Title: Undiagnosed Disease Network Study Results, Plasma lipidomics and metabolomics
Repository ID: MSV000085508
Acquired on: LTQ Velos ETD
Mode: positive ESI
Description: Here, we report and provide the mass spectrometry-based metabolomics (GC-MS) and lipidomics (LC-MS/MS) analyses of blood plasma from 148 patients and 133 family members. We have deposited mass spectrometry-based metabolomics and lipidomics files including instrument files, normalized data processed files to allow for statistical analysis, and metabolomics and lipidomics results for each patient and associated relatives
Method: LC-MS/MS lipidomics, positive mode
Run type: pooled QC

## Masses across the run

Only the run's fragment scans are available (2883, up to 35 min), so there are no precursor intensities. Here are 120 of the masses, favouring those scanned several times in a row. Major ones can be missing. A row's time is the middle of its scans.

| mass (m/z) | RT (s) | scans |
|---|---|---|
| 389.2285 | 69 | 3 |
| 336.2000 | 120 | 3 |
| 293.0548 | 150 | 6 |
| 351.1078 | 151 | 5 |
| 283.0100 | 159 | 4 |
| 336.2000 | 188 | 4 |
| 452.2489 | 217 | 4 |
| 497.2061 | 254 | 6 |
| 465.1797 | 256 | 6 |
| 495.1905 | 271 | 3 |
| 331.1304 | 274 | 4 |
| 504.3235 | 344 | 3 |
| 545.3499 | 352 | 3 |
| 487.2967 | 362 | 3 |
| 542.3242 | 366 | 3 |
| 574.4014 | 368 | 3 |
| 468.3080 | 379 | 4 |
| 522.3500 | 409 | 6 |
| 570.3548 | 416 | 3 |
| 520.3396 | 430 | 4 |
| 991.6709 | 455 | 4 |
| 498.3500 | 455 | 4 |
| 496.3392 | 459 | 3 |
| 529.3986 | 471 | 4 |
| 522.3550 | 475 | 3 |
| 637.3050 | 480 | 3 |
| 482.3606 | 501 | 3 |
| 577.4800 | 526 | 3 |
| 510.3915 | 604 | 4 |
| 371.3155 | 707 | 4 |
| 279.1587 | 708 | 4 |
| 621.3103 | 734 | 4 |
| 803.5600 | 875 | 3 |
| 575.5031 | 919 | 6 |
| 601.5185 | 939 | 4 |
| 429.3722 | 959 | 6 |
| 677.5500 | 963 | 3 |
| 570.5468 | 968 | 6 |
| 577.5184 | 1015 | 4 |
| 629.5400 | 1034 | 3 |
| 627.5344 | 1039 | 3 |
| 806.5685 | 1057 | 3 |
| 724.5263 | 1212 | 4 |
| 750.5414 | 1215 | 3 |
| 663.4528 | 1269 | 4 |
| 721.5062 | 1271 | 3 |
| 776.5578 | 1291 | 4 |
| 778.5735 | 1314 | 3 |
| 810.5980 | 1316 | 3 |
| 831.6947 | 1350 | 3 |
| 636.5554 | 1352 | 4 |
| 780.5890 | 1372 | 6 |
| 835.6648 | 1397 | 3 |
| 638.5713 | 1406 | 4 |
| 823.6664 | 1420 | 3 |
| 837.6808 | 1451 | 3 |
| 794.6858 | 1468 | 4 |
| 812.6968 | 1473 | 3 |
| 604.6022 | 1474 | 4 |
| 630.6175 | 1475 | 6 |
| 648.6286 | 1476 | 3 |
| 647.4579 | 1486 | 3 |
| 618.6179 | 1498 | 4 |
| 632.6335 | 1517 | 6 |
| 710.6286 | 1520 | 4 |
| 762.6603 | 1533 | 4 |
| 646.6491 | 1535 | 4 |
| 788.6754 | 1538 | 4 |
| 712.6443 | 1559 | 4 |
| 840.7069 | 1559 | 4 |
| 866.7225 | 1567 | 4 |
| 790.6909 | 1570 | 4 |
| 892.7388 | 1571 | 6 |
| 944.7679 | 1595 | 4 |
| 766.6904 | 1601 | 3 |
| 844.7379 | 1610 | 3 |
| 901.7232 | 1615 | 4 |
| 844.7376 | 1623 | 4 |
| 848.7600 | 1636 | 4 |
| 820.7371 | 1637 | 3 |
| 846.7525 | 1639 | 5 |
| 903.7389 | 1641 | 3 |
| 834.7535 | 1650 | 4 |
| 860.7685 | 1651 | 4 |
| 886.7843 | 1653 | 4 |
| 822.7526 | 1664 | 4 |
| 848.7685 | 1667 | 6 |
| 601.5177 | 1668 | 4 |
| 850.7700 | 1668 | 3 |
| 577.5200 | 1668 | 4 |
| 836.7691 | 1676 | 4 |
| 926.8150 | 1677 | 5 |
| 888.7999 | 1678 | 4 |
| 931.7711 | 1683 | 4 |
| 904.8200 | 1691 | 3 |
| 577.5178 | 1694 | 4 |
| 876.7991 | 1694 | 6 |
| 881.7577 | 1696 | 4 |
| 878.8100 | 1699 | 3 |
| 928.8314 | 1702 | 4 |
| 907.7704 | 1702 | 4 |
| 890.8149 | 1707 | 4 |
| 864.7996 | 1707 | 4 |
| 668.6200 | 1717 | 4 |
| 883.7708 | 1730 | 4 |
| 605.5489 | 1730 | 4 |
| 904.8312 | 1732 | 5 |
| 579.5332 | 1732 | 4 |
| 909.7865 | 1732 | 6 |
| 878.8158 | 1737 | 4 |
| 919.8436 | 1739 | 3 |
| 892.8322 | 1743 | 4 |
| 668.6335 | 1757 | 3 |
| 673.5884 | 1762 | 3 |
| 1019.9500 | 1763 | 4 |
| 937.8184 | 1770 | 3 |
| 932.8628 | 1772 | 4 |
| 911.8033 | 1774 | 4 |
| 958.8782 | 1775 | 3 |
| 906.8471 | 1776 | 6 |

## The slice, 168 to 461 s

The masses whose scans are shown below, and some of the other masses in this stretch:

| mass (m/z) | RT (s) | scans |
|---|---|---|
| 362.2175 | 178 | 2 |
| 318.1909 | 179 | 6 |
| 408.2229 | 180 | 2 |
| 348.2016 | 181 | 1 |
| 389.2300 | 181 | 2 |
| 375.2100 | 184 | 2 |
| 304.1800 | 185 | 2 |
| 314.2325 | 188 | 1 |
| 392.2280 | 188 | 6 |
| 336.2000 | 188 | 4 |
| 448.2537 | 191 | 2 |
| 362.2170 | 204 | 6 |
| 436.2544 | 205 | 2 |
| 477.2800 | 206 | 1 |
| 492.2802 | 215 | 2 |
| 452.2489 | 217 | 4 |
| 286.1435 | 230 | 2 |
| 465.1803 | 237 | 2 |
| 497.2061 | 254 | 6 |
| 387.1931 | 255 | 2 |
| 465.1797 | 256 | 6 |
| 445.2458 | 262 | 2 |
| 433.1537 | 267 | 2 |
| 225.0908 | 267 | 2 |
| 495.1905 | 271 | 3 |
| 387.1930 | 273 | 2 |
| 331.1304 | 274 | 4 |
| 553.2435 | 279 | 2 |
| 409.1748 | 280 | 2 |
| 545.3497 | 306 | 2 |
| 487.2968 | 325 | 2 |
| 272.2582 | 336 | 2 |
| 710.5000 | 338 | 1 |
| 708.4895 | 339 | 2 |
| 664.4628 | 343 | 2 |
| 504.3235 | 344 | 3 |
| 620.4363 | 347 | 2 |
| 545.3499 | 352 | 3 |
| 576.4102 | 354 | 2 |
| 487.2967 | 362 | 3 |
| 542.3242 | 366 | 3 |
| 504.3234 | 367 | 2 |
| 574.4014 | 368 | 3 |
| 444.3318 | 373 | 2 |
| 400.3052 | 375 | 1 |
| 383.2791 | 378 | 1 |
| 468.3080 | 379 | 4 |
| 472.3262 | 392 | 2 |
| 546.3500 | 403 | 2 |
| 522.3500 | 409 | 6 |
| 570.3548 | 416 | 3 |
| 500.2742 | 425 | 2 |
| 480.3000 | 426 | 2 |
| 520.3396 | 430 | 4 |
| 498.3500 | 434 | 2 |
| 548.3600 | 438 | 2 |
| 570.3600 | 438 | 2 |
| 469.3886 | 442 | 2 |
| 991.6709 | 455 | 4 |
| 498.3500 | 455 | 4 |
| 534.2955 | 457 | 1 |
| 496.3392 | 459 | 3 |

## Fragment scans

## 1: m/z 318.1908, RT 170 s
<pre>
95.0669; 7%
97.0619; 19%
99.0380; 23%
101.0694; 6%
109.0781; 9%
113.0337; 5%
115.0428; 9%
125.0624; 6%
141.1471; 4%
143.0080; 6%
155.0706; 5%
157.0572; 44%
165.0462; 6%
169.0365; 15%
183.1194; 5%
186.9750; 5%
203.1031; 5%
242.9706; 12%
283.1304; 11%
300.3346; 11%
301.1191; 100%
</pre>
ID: Composition C15H28NO6+; not identified further. A better scan would help confirm this. Much of the strong signal is not assigned to this ion.

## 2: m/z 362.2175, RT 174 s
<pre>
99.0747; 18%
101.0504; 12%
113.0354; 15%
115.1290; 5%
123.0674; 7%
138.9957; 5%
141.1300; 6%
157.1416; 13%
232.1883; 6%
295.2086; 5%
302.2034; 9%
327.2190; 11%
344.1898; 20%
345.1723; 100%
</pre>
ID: Best ion formula, uncertain: C17H32NO7+. A better scan would help confirm this. Much of the strong signal is not assigned to this ion.

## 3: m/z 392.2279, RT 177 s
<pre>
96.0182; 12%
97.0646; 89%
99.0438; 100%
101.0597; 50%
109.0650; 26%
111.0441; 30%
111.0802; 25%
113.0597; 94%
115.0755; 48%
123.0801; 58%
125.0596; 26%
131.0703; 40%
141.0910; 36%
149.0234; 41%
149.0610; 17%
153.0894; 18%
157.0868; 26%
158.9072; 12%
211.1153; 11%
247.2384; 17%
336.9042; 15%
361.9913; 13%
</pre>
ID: Best ion formula, uncertain: C18H34NO8+.
Peak assignments: 157.0868: C8H13O3+ | 149.0234: C8H5O3+ | 141.0910: C8H13O2+ | 131.0703: C6H11O3+ | 125.0596: C7H9O2+ | 123.0801: C8H11O+ | 115.0755: C6H11O2+ | 113.0597: C6H9O2+ | 111.0802: C7H11O+ | 111.0441: C6H7O2+ | 109.0650: C7H9O+ | 101.0597: C5H9O2+ | 99.0438: C5H7O2+ | 97.0646: C6H9O+

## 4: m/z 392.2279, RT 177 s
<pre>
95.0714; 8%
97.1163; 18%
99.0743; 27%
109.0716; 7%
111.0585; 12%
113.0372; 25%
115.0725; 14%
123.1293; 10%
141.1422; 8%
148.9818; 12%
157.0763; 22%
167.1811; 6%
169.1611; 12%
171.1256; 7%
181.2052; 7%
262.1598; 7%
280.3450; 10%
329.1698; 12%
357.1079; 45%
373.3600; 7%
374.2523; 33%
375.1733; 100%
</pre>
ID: Best ion formula, uncertain: C19H30N5O4+. A better scan would help confirm this. Much of the strong signal is not assigned to this ion.

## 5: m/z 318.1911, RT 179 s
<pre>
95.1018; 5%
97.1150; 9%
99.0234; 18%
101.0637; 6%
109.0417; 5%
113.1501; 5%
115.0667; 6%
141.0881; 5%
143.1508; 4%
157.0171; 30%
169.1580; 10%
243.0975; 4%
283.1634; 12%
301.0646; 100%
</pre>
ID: Composition C15H28NO6+; not identified further. A better scan would help confirm this. Much of the strong signal is not assigned to this ion.

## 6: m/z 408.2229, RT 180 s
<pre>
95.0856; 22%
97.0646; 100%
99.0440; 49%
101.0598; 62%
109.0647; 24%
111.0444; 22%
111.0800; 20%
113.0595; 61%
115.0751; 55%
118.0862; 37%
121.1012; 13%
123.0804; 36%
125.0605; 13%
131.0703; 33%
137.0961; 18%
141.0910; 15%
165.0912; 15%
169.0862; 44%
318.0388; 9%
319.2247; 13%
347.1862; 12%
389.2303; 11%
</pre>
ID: Ranked ion formulas (unconfirmed): C18H34NO9+, score 0.55; C19H38NO4S2+, score 0.16. Assuming C18H34NO9+: assigned product ions: 169.0862 C9H13O3+, 165.0912 C10H13O2+, 141.0910 C8H13O2+, 137.0961 C9H13O+, 131.0703 C6H11O3+, 125.0605 C7H9O2+, 123.0804 C8H11O+, 121.1012 C9H13+, 115.0751 C6H11O2+, 113.0595 C6H9O2+, 111.0800 C7H11O+, 111.0444 C6H7O2+, 109.0647 C7H9O+, 101.0598 C5H9O2+, 99.0440 C5H7O2+, 97.0646 C6H9O+, 95.0856 C7H11+.

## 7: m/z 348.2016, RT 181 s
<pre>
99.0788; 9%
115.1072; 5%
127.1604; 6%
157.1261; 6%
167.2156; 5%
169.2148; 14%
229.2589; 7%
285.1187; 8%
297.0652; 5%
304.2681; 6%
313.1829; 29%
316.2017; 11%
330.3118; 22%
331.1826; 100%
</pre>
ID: Best ion formula, uncertain: C16H30NO7+. A better scan would help confirm this. Much of the strong signal is not assigned to this ion.

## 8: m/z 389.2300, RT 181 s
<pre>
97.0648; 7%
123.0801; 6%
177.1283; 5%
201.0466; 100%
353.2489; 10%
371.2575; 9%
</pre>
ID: Low-mass fragments fit 123.0801 C8H11O+, 97.0648 C6H9O+.

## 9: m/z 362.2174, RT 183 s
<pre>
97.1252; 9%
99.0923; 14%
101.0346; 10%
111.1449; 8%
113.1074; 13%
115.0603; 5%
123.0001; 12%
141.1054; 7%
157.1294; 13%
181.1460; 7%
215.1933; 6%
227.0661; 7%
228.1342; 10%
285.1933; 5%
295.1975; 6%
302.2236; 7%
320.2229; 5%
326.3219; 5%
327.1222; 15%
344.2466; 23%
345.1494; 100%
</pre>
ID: Best ion formula, uncertain: C17H32NO7+. A better scan would help confirm this. Much of the strong signal is not assigned to this ion.

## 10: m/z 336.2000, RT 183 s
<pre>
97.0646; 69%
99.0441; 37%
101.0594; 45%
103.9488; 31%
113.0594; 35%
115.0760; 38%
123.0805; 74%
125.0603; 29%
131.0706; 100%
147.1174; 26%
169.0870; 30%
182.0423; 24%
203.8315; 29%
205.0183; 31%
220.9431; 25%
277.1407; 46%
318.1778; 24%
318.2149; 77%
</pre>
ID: Best ion formula, uncertain: C15H30NO7+. Another ion of the same compound would help confirm this.
Peak assignments: 147.1174: C11H15+ | 131.0706: C6H11O3+ | 125.0603: C7H9O2+ | 123.0805: C8H11O+ | 115.0760: C6H11O2+ | 113.0594: C6H9O2+ | 101.0594: C5H9O2+ | 99.0441: C5H7O2+ | 97.0646: C6H9O+

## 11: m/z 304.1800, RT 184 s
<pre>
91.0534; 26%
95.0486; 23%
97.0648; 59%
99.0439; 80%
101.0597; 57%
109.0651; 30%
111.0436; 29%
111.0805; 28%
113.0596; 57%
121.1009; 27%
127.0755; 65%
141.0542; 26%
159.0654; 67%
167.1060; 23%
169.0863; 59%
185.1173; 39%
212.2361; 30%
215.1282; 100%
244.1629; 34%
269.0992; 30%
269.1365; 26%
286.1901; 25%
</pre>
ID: Low-mass fragments fit 127.0755 C7H11O2+, 121.1009 C9H13+, 113.0596 C6H9O2+, 111.0805 C7H11O+, 111.0436 C6H7O2+, 109.0651 C7H9O+, 101.0597 C5H9O2+, 99.0439 C5H7O2+, 97.0648 C6H9O+, 95.0486 C6H7O+.

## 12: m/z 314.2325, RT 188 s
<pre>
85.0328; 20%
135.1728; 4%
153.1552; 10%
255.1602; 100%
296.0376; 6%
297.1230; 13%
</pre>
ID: Best ion formula, uncertain: C17H32NO4+.

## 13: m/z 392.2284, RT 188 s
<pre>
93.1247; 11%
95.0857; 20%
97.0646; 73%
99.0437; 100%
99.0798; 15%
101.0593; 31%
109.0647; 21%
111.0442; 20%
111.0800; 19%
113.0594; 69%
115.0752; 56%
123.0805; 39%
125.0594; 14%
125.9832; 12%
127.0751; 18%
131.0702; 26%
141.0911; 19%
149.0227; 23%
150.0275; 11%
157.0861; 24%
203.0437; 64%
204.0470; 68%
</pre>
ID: Best ion formula, uncertain: C18H34NO8+.
Peak assignments: 157.0861: C8H13O3+ | 149.0227: C8H5O3+ | 141.0911: C8H13O2+ | 131.0702: C6H11O3+ | 127.0751: C7H11O2+ | 125.0594: C7H9O2+ | 123.0805: C8H11O+ | 115.0752: C6H11O2+ | 113.0594: C6H9O2+ | 111.0800: C7H11O+ | 111.0442: C6H7O2+ | 109.0647: C7H9O+ | 101.0593: C5H9O2+ | 99.0798: C6H11O+ | 99.0437: C5H7O2+ | 97.0646: C6H9O+ | 95.0857: C7H11+

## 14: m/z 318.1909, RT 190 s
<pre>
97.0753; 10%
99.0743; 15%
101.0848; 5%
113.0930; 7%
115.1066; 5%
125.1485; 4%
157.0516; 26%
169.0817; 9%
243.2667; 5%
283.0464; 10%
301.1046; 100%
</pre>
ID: Composition C15H28NO6+; not identified further. A better scan would help confirm this. Much of the strong signal is not assigned to this ion.

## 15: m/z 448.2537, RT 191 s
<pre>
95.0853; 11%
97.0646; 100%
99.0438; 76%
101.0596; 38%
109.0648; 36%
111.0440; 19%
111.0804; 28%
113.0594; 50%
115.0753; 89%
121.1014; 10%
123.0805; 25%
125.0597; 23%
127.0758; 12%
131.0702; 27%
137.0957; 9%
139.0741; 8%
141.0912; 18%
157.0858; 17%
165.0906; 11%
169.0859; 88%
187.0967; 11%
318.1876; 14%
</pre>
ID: Best ion formula, uncertain: C21H38NO9+.
Peak assignments: 187.0967: C9H15O4+ | 169.0859: C9H13O3+ | 165.0906: C10H13O2+ | 157.0858: C8H13O3+ | 141.0912: C8H13O2+ | 137.0957: C9H13O+ | 131.0702: C6H11O3+ | 127.0758: C7H11O2+ | 125.0597: C7H9O2+ | 123.0805: C8H11O+ | 121.1014: C9H13+ | 115.0753: C6H11O2+ | 113.0594: C6H9O2+ | 111.0804: C7H11O+ | 111.0440: C6H7O2+ | 109.0648: C7H9O+ | 101.0596: C5H9O2+ | 99.0438: C5H7O2+ | 97.0646: C6H9O+ | 95.0853: C7H11+

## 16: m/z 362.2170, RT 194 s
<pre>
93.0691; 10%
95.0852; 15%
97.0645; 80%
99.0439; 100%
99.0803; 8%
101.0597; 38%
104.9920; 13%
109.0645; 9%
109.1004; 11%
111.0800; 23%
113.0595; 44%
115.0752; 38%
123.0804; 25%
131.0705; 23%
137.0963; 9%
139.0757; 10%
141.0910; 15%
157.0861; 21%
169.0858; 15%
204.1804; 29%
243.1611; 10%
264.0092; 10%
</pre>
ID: C17H32NO7+; most likely C17H28O7 as [M+NH4]+. No structure assigned.
Peak assignments: 243.1611: C16H21NO+• | 169.0858: C9H13O3+ (loss of C8H19NO4) | 157.0861: C8H13O3+ | 141.0910: C8H13O2+ | 139.0757: C8H11O2+ | 137.0963: C9H13O+ | 131.0705: C6H11O3+ | 123.0804: C8H11O+ | 115.0752: C6H11O2+ | 113.0595: C6H9O2+ | 111.0800: C7H11O+ | 109.1004: C8H13+ | 109.0645: C7H9O+ | 101.0597: C5H9O2+ | 99.0803: C6H11O+ | 99.0439: C5H7O2+ | 97.0645: C6H9O+ | 95.0852: C7H11+ | 93.0691: C7H9+

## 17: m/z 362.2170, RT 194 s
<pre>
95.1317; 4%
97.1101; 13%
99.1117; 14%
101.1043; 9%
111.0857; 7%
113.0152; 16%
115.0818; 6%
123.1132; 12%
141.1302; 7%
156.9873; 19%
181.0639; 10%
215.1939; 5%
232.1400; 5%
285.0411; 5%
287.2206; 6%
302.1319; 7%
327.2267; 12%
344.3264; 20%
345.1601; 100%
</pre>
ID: Composition C17H32NO7+; not identified further. A better scan would help confirm this. Much of the strong signal is not assigned to this ion.

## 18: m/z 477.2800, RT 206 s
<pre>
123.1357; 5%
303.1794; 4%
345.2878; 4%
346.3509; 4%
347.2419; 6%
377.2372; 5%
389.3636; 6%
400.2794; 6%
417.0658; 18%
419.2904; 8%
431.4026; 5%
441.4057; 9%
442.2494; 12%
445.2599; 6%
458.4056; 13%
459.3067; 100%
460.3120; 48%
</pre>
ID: Best ion formula, uncertain: C22H41N2O9+. Another ion of the same compound would help confirm this. Much of the strong signal is not assigned to this ion.

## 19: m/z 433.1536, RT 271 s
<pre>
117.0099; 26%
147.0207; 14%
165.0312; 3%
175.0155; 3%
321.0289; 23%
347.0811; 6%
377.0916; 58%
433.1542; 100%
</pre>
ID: Best ion formula, uncertain: C19H31O7P2+.
Structure candidates for C19H30O7P2 [M+H]+, most likely first: 0.16 CC(C)(C)c1ccc(OP2(=O)OCC3(COP(=O)(O)C3)CO2)c(C(C)(C)C)c1 (in silico) | 0.84 other
Peak assignments: 433.1542: C19H31O7P2+ (precursor) | 377.0916: C15H23O7P2+ (loss of C4H8) | 347.0811: C14H21O6P2+ (loss of C5H10O) | 321.0289: C11H15O7P2+ (loss of C8H16) | 175.0155: C6H8O4P+ | 165.0312: C5H10O4P+ | 147.0207: C5H8O3P+

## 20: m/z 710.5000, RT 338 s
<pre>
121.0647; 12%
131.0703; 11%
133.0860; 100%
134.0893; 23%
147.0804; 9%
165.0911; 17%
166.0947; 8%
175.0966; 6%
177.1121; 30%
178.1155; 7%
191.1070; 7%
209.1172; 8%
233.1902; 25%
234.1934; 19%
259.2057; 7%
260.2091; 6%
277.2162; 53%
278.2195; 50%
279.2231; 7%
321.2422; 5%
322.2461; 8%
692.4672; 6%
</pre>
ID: Low-mass fragments fit 165.0911 C10H13O2+, 133.0860 C6H13O3+, 131.0703 C6H11O3+, 121.0647 C8H9O+. Commonly read as 133.0860 (polyethylene glycol unit), though other structures fit.

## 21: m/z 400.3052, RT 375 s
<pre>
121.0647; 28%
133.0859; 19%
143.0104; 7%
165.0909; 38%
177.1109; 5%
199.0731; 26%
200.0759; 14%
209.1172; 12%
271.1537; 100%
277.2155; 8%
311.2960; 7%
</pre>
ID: Tentatively Triton X-45(n=4), CC(C)(C)CC(C)(C)c1ccc(OCCOCCOCCOCCO)cc1 (C22H38O5, [M+NH4]+). Class: Benzene and substituted derivatives.
Structure candidates for C22H38O5 [M+NH4]+, most likely first: 0.70 Triton X-45(n=4), CC(C)(C)CC(C)(C)c1ccc(OCCOCCOCCOCCO)cc1 | 0.30 other
Peak assignments: 271.1537: C14H23O5+ (loss of C8H19N) | 209.1172: C12H17O3+ | 165.0909: C10H13O2+ | 121.0647: C8H9O+

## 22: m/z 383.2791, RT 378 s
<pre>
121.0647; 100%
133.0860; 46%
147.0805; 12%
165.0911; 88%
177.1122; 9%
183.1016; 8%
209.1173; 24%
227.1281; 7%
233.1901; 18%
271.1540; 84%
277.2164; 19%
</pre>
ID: Appears at about the same time as scan 21, and together they fit one molecule, C22H38O5, as [M+NH4]+ there and [M+H]+ here. The ion is then C22H39O5+.
Peak assignments: 277.2164: C18H29O2+ (loss of C4H10O3) | 271.1540: C14H23O5+ (loss of C8H16) | 233.1901: C16H25O+ (loss of C6H14O4) | 227.1281: C12H19O4+ (loss of C10H20O) | 209.1173: C12H17O3+ (loss of C10H22O2) | 183.1016: C10H15O3+ | 165.0911: C10H13O2+ | 147.0805: C10H11O+ | 121.0647: C8H9O+

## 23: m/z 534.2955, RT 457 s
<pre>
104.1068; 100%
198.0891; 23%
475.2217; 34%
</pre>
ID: Tentatively the lipid LPC 16:0 (C24H50NO7P, [M+K]+).
Peak assignments: 475.2217: C21H41KO7P+ (loss of C3H9N) | 104.1068: C5H14NO+

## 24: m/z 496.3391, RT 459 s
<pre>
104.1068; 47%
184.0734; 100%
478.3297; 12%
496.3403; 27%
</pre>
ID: Comes out with scan 23, and the two masses fit one molecule, C24H50NO7P, as [M+K]+ there and [M+H]+ here. Fragments are those of a lysophosphatidylcholine. Mass fits LPC 16:0, C24H50NO7P, as [M+H]+.
Peak assignments: 496.3403: C24H51NO7P+ (precursor) | 478.3297: C24H49NO6P+ (loss of H2O) | 184.0734: C5H15NO4P+ | 104.1068: C5H14NO+

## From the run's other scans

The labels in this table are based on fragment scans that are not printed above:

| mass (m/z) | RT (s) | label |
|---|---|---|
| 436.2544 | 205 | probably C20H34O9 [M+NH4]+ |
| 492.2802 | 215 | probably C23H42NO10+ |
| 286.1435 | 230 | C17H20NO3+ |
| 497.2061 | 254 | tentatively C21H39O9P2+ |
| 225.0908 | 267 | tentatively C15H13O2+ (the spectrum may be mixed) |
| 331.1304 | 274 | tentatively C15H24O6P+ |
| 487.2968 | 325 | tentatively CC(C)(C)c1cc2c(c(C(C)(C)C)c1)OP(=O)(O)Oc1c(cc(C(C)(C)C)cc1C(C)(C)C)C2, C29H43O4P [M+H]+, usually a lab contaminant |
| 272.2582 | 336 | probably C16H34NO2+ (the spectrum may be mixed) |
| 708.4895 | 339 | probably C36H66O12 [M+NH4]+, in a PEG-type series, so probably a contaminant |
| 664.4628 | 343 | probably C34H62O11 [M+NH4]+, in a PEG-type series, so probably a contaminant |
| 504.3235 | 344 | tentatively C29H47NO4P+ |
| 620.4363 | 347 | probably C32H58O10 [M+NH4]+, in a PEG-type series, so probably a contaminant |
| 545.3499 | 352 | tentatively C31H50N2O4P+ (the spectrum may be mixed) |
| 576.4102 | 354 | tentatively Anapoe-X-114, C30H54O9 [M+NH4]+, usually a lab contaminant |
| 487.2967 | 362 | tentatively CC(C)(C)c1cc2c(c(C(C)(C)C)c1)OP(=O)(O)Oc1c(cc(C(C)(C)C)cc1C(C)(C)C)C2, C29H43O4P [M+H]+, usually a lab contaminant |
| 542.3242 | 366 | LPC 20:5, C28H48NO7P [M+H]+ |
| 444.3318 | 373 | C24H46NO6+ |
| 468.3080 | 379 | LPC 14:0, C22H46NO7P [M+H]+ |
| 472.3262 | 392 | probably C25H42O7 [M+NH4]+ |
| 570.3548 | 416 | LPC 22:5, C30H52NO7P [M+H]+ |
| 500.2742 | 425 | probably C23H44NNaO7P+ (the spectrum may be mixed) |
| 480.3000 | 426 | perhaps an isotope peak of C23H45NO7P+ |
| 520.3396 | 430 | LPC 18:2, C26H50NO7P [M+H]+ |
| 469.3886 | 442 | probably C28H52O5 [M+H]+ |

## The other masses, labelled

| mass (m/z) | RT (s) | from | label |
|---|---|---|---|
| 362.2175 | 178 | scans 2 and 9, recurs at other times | tentatively C17H32NO7+ (the spectrum may be mixed) (perhaps background, or a peak's tail) |
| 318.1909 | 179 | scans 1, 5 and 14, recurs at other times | probably C15H28NO6+ (the spectrum may be mixed) (perhaps background, or a peak's tail) |
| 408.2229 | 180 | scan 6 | unknown |
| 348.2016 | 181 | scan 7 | tentatively C16H30NO7+ (the spectrum may be mixed) |
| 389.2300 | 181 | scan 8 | unknown |
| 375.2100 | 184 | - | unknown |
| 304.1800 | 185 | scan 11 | unknown |
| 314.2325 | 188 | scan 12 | tentatively C17H32NO4+ |
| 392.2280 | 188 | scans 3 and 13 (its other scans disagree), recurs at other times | tentatively C18H34NO8+ (perhaps background, or a peak's tail) |
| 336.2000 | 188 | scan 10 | tentatively C15H30NO7+ |
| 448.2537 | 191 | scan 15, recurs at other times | tentatively C21H38NO9+ (perhaps background, or a peak's tail) |
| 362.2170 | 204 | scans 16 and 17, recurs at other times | probably C17H28O7 [M+NH4]+ (perhaps background, or a peak's tail) |
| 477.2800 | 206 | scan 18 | tentatively C22H41N2O9+ (the spectrum may be mixed) |
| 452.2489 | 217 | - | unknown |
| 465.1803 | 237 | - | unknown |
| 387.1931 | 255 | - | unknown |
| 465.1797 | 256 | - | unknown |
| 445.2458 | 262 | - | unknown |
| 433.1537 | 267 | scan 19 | tentatively C19H31O7P2+ |
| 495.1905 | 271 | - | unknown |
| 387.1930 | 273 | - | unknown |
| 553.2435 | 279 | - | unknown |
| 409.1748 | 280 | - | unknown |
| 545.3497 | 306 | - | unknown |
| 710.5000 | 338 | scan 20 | unknown |
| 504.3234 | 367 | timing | probably [M+NH4]+ of the molecule that gives 487.2967 (C29H43O4P), usually a lab contaminant |
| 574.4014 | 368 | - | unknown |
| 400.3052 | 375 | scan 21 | tentatively Triton X-45(n=4), C22H38O5 [M+NH4]+, usually a lab contaminant |
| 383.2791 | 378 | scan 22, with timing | probably [M+H]+ of the molecule that gives 400.3052 (tentatively Triton X-45(n=4)), usually a lab contaminant |
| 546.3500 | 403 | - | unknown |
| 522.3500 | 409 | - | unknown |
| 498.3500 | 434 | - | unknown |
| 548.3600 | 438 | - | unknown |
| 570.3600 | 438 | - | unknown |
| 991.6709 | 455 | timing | probably [2M+H]+ of the molecule that gives 496.3392 (LPC 16:0) |
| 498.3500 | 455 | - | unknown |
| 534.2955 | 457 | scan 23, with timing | probably [M+K]+ of the molecule that gives 496.3392 (LPC 16:0) |
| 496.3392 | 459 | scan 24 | LPC 16:0, C24H50NO7P [M+H]+ |

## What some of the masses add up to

- At 362 s, 2 masses probably come from one molecule, tentatively CC(C)(C)c1cc2c(c(C(C)(C)C)c1)OP(=O)(O)Oc1c(cc(C(C)(C)C)cc1C(C)(C)C)C2 (C29H43O4P), usually a lab contaminant: 487.2967 [M+H]+ and 504.3234 [M+NH4]+.
- At 375 s, 2 masses probably come from one molecule, tentatively Triton X-45(n=4) (C22H38O5), usually a lab contaminant: 400.3052 [M+NH4]+ and 383.2791 [M+H]+.
- At 459 s, 3 masses probably come from one molecule, LPC 16:0 (C24H50NO7P): 496.3392 [M+H]+, 534.2955 [M+K]+ and 991.6709 [2M+H]+.